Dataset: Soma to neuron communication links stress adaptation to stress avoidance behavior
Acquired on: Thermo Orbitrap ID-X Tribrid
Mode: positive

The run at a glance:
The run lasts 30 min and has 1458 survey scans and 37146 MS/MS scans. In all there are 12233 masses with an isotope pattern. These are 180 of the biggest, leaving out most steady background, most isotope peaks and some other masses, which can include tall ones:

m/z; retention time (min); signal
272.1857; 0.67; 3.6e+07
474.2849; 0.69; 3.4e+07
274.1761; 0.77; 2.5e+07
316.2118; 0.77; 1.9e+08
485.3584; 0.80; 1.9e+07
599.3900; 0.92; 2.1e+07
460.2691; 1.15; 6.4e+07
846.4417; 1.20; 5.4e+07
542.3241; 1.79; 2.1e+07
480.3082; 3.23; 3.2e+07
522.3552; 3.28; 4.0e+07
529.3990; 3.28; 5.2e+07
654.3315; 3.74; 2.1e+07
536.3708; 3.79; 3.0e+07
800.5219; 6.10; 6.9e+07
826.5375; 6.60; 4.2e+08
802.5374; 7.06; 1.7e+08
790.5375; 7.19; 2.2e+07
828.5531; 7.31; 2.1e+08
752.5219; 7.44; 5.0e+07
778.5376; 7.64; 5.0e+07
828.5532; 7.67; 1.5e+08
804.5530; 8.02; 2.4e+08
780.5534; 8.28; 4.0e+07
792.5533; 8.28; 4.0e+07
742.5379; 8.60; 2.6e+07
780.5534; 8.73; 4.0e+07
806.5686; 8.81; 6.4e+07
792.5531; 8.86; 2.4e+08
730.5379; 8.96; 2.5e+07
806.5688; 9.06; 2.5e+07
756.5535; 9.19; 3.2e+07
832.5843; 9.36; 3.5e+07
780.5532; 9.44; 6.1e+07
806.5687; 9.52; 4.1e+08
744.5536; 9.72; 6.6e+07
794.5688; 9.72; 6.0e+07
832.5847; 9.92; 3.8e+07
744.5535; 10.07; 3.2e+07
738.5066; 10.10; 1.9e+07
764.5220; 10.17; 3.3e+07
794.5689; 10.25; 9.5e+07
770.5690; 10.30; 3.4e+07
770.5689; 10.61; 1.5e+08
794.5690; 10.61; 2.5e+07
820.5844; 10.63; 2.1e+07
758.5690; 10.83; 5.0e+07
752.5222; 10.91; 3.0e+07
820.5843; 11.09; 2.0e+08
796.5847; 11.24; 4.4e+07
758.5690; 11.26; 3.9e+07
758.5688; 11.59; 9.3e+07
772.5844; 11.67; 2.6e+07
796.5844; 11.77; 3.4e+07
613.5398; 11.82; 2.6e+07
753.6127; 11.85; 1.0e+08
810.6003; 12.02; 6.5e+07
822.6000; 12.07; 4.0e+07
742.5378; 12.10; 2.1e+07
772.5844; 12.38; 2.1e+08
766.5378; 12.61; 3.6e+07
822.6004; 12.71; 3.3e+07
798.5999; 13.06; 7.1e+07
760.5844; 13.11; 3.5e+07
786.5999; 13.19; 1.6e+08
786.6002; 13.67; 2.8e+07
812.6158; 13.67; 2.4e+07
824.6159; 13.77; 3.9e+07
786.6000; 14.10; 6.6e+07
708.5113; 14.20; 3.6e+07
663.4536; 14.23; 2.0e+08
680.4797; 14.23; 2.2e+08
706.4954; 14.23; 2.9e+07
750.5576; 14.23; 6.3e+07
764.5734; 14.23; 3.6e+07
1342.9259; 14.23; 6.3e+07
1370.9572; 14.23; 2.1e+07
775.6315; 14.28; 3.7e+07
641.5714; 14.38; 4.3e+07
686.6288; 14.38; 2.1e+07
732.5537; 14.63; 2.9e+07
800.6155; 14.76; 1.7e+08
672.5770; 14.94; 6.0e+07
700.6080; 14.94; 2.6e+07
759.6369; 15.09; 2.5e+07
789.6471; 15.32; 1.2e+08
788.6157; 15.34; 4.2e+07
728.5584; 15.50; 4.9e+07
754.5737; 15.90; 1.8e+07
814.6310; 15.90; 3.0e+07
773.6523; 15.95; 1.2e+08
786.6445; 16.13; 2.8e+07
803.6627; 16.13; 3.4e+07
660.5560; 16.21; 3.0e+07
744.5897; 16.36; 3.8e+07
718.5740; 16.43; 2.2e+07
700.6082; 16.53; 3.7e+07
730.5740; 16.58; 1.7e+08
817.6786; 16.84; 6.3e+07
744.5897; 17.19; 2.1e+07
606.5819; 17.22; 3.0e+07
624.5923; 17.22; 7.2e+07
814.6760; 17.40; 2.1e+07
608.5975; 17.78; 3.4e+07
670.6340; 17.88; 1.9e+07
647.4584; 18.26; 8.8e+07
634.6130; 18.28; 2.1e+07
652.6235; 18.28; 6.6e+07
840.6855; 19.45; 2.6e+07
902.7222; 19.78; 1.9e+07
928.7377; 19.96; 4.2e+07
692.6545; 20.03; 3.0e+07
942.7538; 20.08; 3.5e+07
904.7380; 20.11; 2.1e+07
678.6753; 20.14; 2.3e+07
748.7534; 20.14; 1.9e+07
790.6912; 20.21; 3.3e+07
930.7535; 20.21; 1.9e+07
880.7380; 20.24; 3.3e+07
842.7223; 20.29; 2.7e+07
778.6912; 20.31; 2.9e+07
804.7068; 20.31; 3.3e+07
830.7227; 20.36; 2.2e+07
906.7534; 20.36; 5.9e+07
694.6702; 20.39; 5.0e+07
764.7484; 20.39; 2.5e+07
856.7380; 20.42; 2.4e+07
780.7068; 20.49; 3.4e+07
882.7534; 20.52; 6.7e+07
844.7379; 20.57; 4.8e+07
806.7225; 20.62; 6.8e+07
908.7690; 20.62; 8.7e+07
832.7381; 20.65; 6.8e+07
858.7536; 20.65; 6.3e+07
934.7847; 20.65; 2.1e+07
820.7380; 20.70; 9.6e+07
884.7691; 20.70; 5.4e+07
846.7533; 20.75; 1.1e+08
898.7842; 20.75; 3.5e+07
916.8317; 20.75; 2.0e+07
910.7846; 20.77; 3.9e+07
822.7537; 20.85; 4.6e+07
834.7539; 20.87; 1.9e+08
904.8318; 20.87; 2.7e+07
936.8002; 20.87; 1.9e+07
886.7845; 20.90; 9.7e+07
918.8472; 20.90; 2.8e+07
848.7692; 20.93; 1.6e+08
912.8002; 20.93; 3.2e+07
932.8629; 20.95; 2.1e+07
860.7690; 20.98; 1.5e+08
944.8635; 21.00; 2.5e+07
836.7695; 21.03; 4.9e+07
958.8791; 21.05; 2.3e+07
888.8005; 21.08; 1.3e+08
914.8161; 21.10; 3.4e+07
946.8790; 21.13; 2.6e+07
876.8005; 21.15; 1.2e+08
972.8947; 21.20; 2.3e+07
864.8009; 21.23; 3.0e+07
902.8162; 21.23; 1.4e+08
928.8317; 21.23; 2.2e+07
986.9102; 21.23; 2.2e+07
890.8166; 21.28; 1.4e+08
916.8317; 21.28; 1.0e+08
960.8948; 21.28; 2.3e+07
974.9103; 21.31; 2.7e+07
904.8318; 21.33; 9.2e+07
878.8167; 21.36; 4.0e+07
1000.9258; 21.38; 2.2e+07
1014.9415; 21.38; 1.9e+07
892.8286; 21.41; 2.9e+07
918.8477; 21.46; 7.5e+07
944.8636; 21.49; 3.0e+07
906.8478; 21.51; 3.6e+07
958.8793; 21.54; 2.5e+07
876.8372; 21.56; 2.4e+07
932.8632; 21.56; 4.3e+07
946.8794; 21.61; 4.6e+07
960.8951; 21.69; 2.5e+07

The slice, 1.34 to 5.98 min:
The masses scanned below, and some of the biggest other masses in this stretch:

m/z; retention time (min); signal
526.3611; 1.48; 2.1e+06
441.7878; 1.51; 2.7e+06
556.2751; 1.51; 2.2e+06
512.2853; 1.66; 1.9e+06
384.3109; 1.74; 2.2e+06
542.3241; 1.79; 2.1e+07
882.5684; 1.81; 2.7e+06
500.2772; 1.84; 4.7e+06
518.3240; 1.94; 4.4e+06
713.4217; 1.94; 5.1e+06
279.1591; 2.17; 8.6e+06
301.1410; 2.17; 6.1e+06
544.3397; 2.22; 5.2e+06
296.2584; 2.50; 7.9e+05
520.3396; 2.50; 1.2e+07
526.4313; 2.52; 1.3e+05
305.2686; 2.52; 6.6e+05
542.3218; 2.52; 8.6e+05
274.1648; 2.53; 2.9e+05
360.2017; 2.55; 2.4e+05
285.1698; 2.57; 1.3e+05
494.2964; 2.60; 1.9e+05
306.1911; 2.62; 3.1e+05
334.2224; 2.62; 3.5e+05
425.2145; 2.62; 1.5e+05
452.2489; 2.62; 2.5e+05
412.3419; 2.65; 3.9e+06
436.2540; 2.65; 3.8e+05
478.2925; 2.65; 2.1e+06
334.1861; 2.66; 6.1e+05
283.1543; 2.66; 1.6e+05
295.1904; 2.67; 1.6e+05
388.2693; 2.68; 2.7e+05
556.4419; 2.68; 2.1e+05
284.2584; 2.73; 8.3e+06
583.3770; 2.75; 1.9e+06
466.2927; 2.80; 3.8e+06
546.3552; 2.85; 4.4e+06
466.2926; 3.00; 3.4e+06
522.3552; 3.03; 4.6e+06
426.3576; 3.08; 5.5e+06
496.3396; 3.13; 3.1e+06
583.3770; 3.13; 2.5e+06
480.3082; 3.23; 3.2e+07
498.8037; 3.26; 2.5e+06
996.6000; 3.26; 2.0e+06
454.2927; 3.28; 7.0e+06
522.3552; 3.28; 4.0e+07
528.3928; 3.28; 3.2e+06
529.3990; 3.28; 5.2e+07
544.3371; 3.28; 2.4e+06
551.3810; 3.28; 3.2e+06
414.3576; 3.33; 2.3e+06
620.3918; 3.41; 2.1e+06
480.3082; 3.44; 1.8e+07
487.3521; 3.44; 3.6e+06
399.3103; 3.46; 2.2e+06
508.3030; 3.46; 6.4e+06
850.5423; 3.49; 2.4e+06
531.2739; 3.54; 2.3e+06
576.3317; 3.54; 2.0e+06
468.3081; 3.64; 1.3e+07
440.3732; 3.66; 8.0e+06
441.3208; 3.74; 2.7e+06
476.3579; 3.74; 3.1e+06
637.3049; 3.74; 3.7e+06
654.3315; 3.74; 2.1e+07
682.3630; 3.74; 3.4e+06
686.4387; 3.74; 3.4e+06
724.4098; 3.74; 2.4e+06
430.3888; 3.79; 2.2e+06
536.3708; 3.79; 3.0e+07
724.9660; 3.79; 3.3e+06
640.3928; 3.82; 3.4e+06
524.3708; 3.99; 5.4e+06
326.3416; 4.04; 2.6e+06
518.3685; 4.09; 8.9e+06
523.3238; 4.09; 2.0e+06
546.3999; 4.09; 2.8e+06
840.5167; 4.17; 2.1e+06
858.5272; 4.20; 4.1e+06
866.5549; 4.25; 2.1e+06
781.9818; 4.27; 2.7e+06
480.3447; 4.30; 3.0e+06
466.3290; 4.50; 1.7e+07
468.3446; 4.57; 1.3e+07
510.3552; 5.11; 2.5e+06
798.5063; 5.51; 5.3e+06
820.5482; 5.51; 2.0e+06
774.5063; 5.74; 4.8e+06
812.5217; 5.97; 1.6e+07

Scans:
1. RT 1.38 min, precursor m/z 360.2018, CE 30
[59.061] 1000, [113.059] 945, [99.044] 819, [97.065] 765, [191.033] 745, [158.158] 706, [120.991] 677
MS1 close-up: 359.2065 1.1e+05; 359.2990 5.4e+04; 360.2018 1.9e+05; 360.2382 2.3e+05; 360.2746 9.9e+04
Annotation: Composition C17H30NO7+; not identified further. Another ion of the same compound would help confirm this. The spectrum may be mixed.
Annotated peaks: 191.033 = C10H7O4+ | 113.059 = C6H9O2+ | 99.044 = C5H7O2+ | 97.065 = C6H9O+

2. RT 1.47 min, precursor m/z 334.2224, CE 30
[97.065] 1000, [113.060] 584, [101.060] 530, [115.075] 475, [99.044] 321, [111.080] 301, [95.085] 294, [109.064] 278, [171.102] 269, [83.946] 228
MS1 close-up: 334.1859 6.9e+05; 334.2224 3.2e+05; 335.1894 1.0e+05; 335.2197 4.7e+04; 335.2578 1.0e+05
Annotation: Ion C16H32NO6+, likely [M+NH4]+ of C16H28O6; structure open. The spectrum may be mixed.
Annotated peaks: 115.075 = C6H11O2+ | 113.060 = C6H9O2+ | 111.080 = C7H11O+ | 109.064 = C7H9O+ | 101.060 = C5H9O2+ | 99.044 = C5H7O2+ | 97.065 = C6H9O+ | 95.085 = C7H11+

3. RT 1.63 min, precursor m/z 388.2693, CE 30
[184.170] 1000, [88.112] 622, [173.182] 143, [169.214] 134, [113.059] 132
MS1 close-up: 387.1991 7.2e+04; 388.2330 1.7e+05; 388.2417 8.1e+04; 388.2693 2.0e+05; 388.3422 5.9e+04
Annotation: Best ion formula, uncertain: C20H38NO6+. This scan alone may not settle the call. The spectrum may be mixed.
Annotated peaks: 184.170 = C11H22NO+ | 113.059 = C6H9O2+ | 88.112 = C5H14N+

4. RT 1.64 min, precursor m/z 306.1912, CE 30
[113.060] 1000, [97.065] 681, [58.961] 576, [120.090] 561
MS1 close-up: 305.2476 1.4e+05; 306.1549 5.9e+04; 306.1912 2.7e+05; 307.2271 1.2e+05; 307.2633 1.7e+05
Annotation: Best ion formula, uncertain: C14H28NO6+. This scan alone may not settle the call.
Annotated peaks: 113.060 = C6H9O2+ | 97.065 = C6H9O+

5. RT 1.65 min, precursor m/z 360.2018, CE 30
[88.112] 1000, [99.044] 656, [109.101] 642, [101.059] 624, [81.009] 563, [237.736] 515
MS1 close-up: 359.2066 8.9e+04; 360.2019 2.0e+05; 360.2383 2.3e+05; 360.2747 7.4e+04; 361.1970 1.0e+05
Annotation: Best ion formula, uncertain: C17H30NO7+. This scan alone may not settle the call. The spectrum may be mixed.
Annotated peaks: 109.101 = C8H13+ | 101.059 = C5H9O2+ | 99.044 = C5H7O2+ | 88.112 = C5H14N+

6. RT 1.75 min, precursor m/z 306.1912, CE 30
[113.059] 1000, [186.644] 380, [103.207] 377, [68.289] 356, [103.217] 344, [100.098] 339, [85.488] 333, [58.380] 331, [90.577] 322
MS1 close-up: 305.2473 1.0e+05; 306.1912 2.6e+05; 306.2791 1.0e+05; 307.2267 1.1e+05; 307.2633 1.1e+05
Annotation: Best ion formula, uncertain: C14H28NO6+. This scan alone may not settle the call. Some main peaks are unassigned, so the spectrum may be mixed.

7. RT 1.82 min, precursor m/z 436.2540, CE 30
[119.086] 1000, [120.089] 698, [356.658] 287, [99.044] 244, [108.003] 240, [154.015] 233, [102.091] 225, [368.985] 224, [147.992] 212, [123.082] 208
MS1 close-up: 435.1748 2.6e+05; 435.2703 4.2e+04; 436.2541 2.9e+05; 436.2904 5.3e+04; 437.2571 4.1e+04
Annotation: Fragments with one fitting formula: 119.086 C9H11+, 102.091 C5H12NO+, 99.044 C5H7O2+. No formula scored well. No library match.

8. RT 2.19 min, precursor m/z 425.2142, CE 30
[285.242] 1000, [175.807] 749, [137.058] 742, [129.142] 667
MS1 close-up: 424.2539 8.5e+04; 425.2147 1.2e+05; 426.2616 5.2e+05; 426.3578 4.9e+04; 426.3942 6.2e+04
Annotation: Best ion formula, uncertain: C20H34NaO8+. Another ion of the same compound would help confirm this.
Annotated peaks: 285.242 = C17H33O3+ | 137.058 = C6H10NaO2+

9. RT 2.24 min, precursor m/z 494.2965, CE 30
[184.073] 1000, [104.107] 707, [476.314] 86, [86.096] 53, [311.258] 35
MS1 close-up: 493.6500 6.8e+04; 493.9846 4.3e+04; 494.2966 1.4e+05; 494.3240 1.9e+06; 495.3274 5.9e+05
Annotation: Fragments with one fitting formula: 104.107 C5H14NO+, 86.096 C5H12N+. Possible markers: 104.107 (choline). No formula scored well. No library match. The spectrum may be mixed.

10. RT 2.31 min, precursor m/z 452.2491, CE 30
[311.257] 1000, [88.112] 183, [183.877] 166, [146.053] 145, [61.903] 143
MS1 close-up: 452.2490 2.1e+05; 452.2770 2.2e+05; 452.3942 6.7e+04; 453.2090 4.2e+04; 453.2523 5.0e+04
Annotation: Fragments with one fitting formula: 88.112 C5H14N+. Ranked ion formulas (unconfirmed): C20H38NO10+, score 0.37. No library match. The spectrum may be mixed.

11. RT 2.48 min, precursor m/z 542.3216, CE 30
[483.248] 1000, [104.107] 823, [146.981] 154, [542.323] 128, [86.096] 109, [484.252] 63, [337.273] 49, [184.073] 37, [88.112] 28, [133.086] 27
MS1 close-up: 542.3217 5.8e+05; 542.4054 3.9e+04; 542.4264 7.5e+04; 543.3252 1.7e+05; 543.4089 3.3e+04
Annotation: Ion C26H50NNaO7P+, likely [M+Na]+ of C26H50NO7P; structure open. Likely class: Glycerophospholipids.
Annotated peaks: 542.323 = precursor | 483.248 = C23H41NaO7P+ | 337.273 = C21H37O3+ | 146.981 = C2H5NaO4P+ | 104.107 = C5H14NO+ | 86.096 = C5H12N+

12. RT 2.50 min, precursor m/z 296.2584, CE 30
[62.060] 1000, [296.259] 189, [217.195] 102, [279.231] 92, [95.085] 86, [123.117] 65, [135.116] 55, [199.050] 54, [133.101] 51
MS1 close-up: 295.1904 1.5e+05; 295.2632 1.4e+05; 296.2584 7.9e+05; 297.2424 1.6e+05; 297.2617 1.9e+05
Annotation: [M+H]+ of NAE 16:2, C18H33NO2 (rule-based lipid annotation). Double-bond position and branching are not determined.
Annotated peaks: 296.259 = precursor | 279.231 = C18H31O2+ | 217.195 = C16H25+ | 135.116 = C10H15+ | 133.101 = C10H13+ | 123.117 = C9H15+ | 95.085 = C7H11+ | 62.060 = C2H8NO+

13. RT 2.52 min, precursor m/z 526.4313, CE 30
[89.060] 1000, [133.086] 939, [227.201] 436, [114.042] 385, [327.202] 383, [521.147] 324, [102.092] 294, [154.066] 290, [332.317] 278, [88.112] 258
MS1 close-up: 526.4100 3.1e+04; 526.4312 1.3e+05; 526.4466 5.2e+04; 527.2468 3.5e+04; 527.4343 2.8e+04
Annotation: Composition C27H60NO8+; not identified further. This scan alone may not settle the call. The spectrum may be mixed.
Annotated peaks: 227.201 = C14H27O2+

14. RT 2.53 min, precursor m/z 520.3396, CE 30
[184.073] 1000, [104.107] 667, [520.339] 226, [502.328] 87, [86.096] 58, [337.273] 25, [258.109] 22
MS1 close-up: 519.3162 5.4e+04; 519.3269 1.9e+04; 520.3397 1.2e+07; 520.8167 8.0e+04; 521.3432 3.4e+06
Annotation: Appears at about the same time as scan 11, and together they fit one molecule, C26H50NO7P, as [M+Na]+ there and [M+H]+ here. Fragments are those of a lysophosphatidylcholine. Mass fits LPC 18:2, C26H50NO7P, as [M+H]+.
Annotated peaks: 520.339 = precursor | 502.328 = C26H49NO6P+ | 184.073 = C5H15NO4P+ | 104.107 = C5H14NO+ | 86.096 = C5H12N+

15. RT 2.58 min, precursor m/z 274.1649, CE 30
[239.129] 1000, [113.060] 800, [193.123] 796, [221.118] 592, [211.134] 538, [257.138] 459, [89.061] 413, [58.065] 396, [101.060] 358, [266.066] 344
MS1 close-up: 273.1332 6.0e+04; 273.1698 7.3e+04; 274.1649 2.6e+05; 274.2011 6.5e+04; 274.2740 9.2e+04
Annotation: Composition C13H24NO5+; not identified further. This scan alone may not settle the call.

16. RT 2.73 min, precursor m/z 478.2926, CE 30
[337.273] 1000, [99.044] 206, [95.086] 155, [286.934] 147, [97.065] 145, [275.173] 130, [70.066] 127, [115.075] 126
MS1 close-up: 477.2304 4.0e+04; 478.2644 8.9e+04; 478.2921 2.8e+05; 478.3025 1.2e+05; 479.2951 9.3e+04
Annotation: LPE 18:2, C23H44NO7P, [M+H]+; lysophosphatidylethanolamine by its class-specific fragments.
Annotated peaks: 337.273 = C21H37O3+ | 115.075 = C6H11O2+ | 99.044 = C5H7O2+ | 97.065 = C6H9O+ | 95.086 = C7H11+

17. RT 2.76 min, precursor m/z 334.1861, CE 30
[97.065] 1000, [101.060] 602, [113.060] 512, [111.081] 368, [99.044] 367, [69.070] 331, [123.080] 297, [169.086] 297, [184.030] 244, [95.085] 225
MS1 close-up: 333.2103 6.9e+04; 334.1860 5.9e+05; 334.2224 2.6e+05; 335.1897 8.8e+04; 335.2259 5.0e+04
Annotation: Composition C15H28NO7+; not identified further.
Annotated peaks: 169.086 = C9H13O3+ | 123.080 = C8H11O+ | 113.060 = C6H9O2+ | 111.081 = C7H11O+ | 101.060 = C5H9O2+ | 99.044 = C5H7O2+ | 97.065 = C6H9O+ | 95.085 = C7H11+ | 69.070 = C5H9+

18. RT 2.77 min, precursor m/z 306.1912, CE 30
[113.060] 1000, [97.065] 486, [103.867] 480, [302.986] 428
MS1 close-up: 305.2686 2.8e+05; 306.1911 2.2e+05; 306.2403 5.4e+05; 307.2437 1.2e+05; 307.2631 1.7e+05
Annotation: Best ion formula, uncertain: C14H28NO6+. The spectrum may be mixed.
Annotated peaks: 113.060 = C6H9O2+ | 97.065 = C6H9O+

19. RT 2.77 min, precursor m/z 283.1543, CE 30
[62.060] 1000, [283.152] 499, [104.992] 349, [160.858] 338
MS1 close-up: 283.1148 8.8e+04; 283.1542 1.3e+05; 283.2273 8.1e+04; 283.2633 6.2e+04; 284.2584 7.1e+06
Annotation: Best ion formula, uncertain: C15H23O5+. This scan alone may not settle the call. Some main peaks are unassigned, so the spectrum may be mixed. The spectrum may be mixed.

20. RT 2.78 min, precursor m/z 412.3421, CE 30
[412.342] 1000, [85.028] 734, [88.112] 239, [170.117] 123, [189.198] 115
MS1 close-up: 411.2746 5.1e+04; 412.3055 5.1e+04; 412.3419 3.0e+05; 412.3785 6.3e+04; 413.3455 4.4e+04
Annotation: Best ion formula, uncertain: C24H46NO4+. Likely class: Fatty Acyls.
Annotated peaks: 412.342 = precursor | 170.117 = C9H16NO2+ | 88.112 = C5H14N+ | 85.028 = C4H5O2+

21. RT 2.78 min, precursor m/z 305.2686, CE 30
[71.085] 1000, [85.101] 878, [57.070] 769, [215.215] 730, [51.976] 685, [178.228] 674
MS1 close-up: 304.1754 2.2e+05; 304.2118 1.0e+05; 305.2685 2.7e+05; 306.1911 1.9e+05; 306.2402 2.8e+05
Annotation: Ion C17H37O4+, likely [M+H]+ of C17H36O4; structure open.
Annotated peaks: 85.101 = C6H13+ | 71.085 = C5H11+ | 57.070 = C4H9+
Ranked candidates for C17H36O4 [M+H]+: 2-[2-(2-undecoxyethoxy)ethoxy]ethanol, CCCCCCCCCCCOCCOCCOCCO, p=12% | 2-[2-[2-(8-methyldecoxy)ethoxy]ethoxy]ethanol, CCC(C)CCCCCCCOCCOCCOCCO, p=7% | something else, p=81%

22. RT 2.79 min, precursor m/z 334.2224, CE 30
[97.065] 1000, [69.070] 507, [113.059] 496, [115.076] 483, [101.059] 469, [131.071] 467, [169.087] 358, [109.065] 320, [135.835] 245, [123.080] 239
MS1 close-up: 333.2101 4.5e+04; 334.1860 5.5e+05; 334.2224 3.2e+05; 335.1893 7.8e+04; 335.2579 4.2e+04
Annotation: Ion C16H32NO6+, likely [M+NH4]+ of C16H28O6; structure open. The spectrum may be mixed.
Annotated peaks: 131.071 = C6H11O3+ | 123.080 = C8H11O+ | 115.076 = C6H11O2+ | 113.059 = C6H9O2+ | 109.065 = C7H9O+ | 101.059 = C5H9O2+ | 97.065 = C6H9O+ | 69.070 = C5H9+

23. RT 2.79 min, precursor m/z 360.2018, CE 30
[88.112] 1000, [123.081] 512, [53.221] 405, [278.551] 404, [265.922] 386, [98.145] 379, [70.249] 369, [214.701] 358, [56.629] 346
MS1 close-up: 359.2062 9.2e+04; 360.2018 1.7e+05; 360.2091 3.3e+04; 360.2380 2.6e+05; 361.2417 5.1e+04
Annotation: Best ion formula, uncertain: C17H30NO7+. This scan alone may not settle the call. Some main peaks are unassigned, so the spectrum may be mixed. The spectrum may be mixed.

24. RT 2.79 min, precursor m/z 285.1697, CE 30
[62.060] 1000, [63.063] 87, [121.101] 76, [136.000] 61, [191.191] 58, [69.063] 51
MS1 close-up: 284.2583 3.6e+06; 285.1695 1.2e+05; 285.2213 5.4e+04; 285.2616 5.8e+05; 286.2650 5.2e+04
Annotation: Best ion formula, uncertain: C15H25O5+. This scan alone may not settle the call. Some main peaks are unassigned, so the spectrum may be mixed. The spectrum may be mixed.

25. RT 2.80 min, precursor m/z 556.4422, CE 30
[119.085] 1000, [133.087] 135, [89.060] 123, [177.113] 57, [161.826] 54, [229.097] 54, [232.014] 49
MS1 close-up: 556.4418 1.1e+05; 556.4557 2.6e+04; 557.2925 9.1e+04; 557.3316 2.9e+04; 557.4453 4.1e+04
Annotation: [M+NH4]+ of C28H58O9; probably Octaethylene glycol monododecyl ether, CCCCCCCCCCCCOCCOCCOCCOCCOCCOCCOCCOCCO or a near isomer.
Annotated peaks: 133.087 = C6H13O3+ | 119.085 = C9H11+ | 89.060 = C4H9O2+

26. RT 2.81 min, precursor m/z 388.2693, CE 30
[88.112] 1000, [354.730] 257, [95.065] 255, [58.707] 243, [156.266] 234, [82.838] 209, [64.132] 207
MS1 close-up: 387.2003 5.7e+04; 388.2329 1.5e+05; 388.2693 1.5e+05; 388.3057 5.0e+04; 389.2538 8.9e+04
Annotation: Best ion formula, uncertain: C20H38NO6+. This scan alone may not settle the call. Some main peaks are unassigned, so the spectrum may be mixed. The spectrum may be mixed.

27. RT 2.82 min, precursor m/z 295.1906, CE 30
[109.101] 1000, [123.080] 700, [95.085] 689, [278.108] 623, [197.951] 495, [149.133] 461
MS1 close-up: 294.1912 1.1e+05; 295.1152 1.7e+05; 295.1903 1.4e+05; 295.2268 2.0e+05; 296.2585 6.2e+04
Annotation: Composition C17H27O4+; not identified further.
Annotated peaks: 149.133 = C11H17+ | 123.080 = C8H11O+ | 109.101 = C8H13+ | 95.085 = C7H11+

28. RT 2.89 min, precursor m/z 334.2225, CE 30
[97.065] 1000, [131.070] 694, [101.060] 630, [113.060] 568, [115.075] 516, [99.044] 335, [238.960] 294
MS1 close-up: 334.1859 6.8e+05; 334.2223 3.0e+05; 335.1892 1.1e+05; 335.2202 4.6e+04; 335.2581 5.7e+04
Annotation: Composition C16H32NO6+; not identified further.
Annotated peaks: 131.070 = C6H11O3+ | 115.075 = C6H11O2+ | 113.060 = C6H9O2+ | 101.060 = C5H9O2+ | 99.044 = C5H7O2+ | 97.065 = C6H9O+

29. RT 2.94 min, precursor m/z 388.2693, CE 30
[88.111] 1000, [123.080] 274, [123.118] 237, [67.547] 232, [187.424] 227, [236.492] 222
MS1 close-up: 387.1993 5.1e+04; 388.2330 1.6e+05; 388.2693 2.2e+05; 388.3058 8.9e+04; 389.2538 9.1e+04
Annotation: Best ion formula, uncertain: C20H38NO6+. The spectrum may be mixed.
Annotated peaks: 123.080 = C8H11O+ | 88.111 = C5H14N+

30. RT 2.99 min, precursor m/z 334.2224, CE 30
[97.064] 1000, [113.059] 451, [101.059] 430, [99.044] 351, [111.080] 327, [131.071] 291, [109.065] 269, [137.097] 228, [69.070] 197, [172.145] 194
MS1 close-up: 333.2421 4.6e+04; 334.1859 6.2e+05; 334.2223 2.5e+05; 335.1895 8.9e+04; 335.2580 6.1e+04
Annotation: Composition C16H32NO6+; not identified further.
Annotated peaks: 137.097 = C9H13O+ | 131.071 = C6H11O3+ | 113.059 = C6H9O2+ | 111.080 = C7H11O+ | 109.065 = C7H9O+ | 101.059 = C5H9O2+ | 99.044 = C5H7O2+ | 97.064 = C6H9O+ | 69.070 = C5H9+

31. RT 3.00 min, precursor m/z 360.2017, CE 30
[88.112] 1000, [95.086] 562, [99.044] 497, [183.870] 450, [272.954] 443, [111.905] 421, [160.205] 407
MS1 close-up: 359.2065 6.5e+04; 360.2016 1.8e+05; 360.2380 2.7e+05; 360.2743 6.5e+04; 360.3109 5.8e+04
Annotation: Composition C17H30NO7+; not identified further. Another ion of the same compound would help confirm this.
Annotated peaks: 99.044 = C5H7O2+ | 95.086 = C7H11+ | 88.112 = C5H14N+

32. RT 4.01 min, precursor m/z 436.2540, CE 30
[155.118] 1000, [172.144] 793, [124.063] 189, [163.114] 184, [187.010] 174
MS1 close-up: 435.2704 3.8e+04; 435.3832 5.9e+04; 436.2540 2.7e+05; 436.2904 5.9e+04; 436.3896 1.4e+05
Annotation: Fragments with one fitting formula: 172.144 C8H18N3O+, 155.118 C8H15N2O+. No formula scored well. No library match. The spectrum may be mixed.

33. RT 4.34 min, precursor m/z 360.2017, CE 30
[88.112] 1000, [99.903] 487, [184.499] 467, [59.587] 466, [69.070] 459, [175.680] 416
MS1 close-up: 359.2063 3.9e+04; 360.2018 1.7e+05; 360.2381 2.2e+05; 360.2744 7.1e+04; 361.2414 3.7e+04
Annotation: Best ion formula, uncertain: C17H30NO7+. Another ion of the same compound would help confirm this. Some main peaks are unassigned, so the spectrum may be mixed. The spectrum may be mixed.

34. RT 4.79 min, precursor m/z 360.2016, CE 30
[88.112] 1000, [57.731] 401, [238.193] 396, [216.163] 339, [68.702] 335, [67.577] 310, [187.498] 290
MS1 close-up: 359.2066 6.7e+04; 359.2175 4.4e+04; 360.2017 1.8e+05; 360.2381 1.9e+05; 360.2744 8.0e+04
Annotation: Best ion formula, uncertain: C17H30NO7+. Another ion of the same compound would help confirm this. Some main peaks are unassigned, so the spectrum may be mixed. The spectrum may be mixed.

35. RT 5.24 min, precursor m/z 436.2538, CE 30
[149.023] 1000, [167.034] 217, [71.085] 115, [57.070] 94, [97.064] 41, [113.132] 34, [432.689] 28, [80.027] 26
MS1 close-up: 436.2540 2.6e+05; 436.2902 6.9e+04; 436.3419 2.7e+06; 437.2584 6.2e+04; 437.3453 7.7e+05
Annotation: Fragments with one fitting formula: 71.085 C5H11+, 57.070 C4H9+. No formula scored well. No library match. The spectrum may be mixed.

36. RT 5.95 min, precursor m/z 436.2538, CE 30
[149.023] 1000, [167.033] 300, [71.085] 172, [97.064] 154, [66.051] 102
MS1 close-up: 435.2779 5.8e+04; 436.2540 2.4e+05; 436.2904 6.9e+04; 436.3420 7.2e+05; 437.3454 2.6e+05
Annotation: Fragments with one fitting formula: 97.064 C6H9O+, 71.085 C5H11+. No formula scored well. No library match. The spectrum may be mixed.

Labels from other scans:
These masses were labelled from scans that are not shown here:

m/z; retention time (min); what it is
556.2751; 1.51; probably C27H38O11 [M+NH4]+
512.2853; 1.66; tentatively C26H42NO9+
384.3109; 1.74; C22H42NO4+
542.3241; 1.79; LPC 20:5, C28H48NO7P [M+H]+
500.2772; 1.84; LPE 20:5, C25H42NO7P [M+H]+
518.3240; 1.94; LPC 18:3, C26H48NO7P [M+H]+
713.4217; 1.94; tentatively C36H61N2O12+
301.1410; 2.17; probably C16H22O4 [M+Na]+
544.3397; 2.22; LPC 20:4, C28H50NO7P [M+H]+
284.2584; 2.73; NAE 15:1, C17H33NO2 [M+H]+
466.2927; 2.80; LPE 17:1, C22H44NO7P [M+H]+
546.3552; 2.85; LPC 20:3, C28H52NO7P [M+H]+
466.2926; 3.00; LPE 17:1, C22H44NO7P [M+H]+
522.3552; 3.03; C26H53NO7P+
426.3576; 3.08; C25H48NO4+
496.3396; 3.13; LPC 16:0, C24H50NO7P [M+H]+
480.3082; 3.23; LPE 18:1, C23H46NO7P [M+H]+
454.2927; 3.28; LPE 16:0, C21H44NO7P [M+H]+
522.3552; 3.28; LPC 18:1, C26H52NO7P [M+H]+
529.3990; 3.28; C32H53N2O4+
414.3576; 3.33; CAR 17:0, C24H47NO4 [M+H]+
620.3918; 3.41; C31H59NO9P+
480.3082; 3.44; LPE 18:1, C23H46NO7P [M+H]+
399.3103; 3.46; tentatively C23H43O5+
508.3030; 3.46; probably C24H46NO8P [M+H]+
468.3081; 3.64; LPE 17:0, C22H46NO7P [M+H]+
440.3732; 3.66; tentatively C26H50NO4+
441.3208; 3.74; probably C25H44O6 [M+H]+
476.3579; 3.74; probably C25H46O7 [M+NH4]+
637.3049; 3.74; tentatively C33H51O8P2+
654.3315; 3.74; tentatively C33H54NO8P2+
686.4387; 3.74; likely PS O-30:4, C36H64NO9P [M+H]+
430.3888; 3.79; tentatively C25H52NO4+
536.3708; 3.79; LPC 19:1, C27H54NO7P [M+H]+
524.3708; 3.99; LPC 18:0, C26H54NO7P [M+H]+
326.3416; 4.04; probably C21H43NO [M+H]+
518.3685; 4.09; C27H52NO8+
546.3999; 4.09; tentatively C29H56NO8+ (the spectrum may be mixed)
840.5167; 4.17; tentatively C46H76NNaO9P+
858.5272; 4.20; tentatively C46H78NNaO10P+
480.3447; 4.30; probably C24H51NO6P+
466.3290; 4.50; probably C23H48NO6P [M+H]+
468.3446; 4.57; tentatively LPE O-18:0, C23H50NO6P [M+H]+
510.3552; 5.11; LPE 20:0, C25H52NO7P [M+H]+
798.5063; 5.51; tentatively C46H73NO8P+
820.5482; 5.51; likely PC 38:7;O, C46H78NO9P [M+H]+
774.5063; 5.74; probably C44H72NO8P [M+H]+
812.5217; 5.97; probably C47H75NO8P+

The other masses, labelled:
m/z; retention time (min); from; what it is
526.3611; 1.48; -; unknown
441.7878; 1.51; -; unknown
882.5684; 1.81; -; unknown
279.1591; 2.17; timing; probably [M+H]+ of the molecule that gives 301.1410 (C16H22O4)
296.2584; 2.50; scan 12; NAE 16:2, C18H33NO2 [M+H]+
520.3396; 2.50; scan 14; LPC 18:2, C26H50NO7P [M+H]+
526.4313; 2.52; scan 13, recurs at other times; probably C27H60NO8+ (the spectrum may be mixed) (perhaps background, or a peak's tail)
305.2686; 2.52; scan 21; probably C17H36O4 [M+H]+
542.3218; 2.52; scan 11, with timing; probably [M+Na]+ of the molecule that gives 520.3396 (LPC 18:2)
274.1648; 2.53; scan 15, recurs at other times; probably C13H24NO5+ (perhaps background, or a peak's tail)
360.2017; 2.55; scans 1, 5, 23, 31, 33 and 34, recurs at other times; probably C17H30NO7+ (the spectrum may be mixed) (perhaps background, or a peak's tail)
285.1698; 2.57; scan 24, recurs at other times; tentatively C15H25O5+ (the spectrum may be mixed) (perhaps background, or a peak's tail)
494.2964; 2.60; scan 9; unknown
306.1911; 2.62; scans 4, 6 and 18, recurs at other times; tentatively C14H28NO6+ (perhaps background, or a peak's tail)
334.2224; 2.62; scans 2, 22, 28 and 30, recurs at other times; probably C16H28O6 [M+NH4]+ (the spectrum may be mixed) (perhaps background, or a peak's tail)
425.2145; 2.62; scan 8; tentatively C20H34NaO8+
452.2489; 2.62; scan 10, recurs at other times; unknown (perhaps background, or a peak's tail)
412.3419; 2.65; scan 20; tentatively C24H46NO4+
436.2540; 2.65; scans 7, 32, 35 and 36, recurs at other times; unknown (perhaps background, or a peak's tail)
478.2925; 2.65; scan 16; LPE 18:2, C23H44NO7P [M+H]+
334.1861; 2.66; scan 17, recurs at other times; C15H28NO7+ (perhaps background, or a peak's tail)
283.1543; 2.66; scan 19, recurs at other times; tentatively C15H23O5+ (the spectrum may be mixed) (perhaps background, or a peak's tail)
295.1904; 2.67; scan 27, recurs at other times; C17H27O4+ (perhaps background, or a peak's tail)
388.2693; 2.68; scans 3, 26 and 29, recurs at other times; tentatively C20H38NO6+ (the spectrum may be mixed) (perhaps background, or a peak's tail)
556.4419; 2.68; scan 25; likely Octaethylene glycol monododecyl ether or an isomer, C28H58O9 [M+NH4]+, usually a lab contaminant
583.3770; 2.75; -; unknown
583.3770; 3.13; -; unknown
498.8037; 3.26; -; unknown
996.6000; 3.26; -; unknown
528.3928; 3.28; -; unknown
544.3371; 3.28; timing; probably [M+Na]+ of the molecule that gives 522.3552 (LPC 18:1)
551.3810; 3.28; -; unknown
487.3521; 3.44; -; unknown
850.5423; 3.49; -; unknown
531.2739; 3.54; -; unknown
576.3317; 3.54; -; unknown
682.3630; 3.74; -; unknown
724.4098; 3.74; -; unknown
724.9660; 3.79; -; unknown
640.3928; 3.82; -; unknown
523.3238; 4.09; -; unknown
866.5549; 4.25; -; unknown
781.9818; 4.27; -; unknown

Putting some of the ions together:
- At 2.17 min, 2 masses probably come from one molecule, C16H22O4: 301.1410 [M+Na]+ and 279.1591 [M+H]+.
- At 2.50 min, 2 masses probably come from one molecule, LPC 18:2 (C26H50NO7P): 520.3396 [M+H]+ and 542.3218 [M+Na]+.
- At 3.28 min, 2 masses probably come from one molecule, LPC 18:1 (C26H52NO7P): 522.3552 [M+H]+ and 544.3371 [M+Na]+.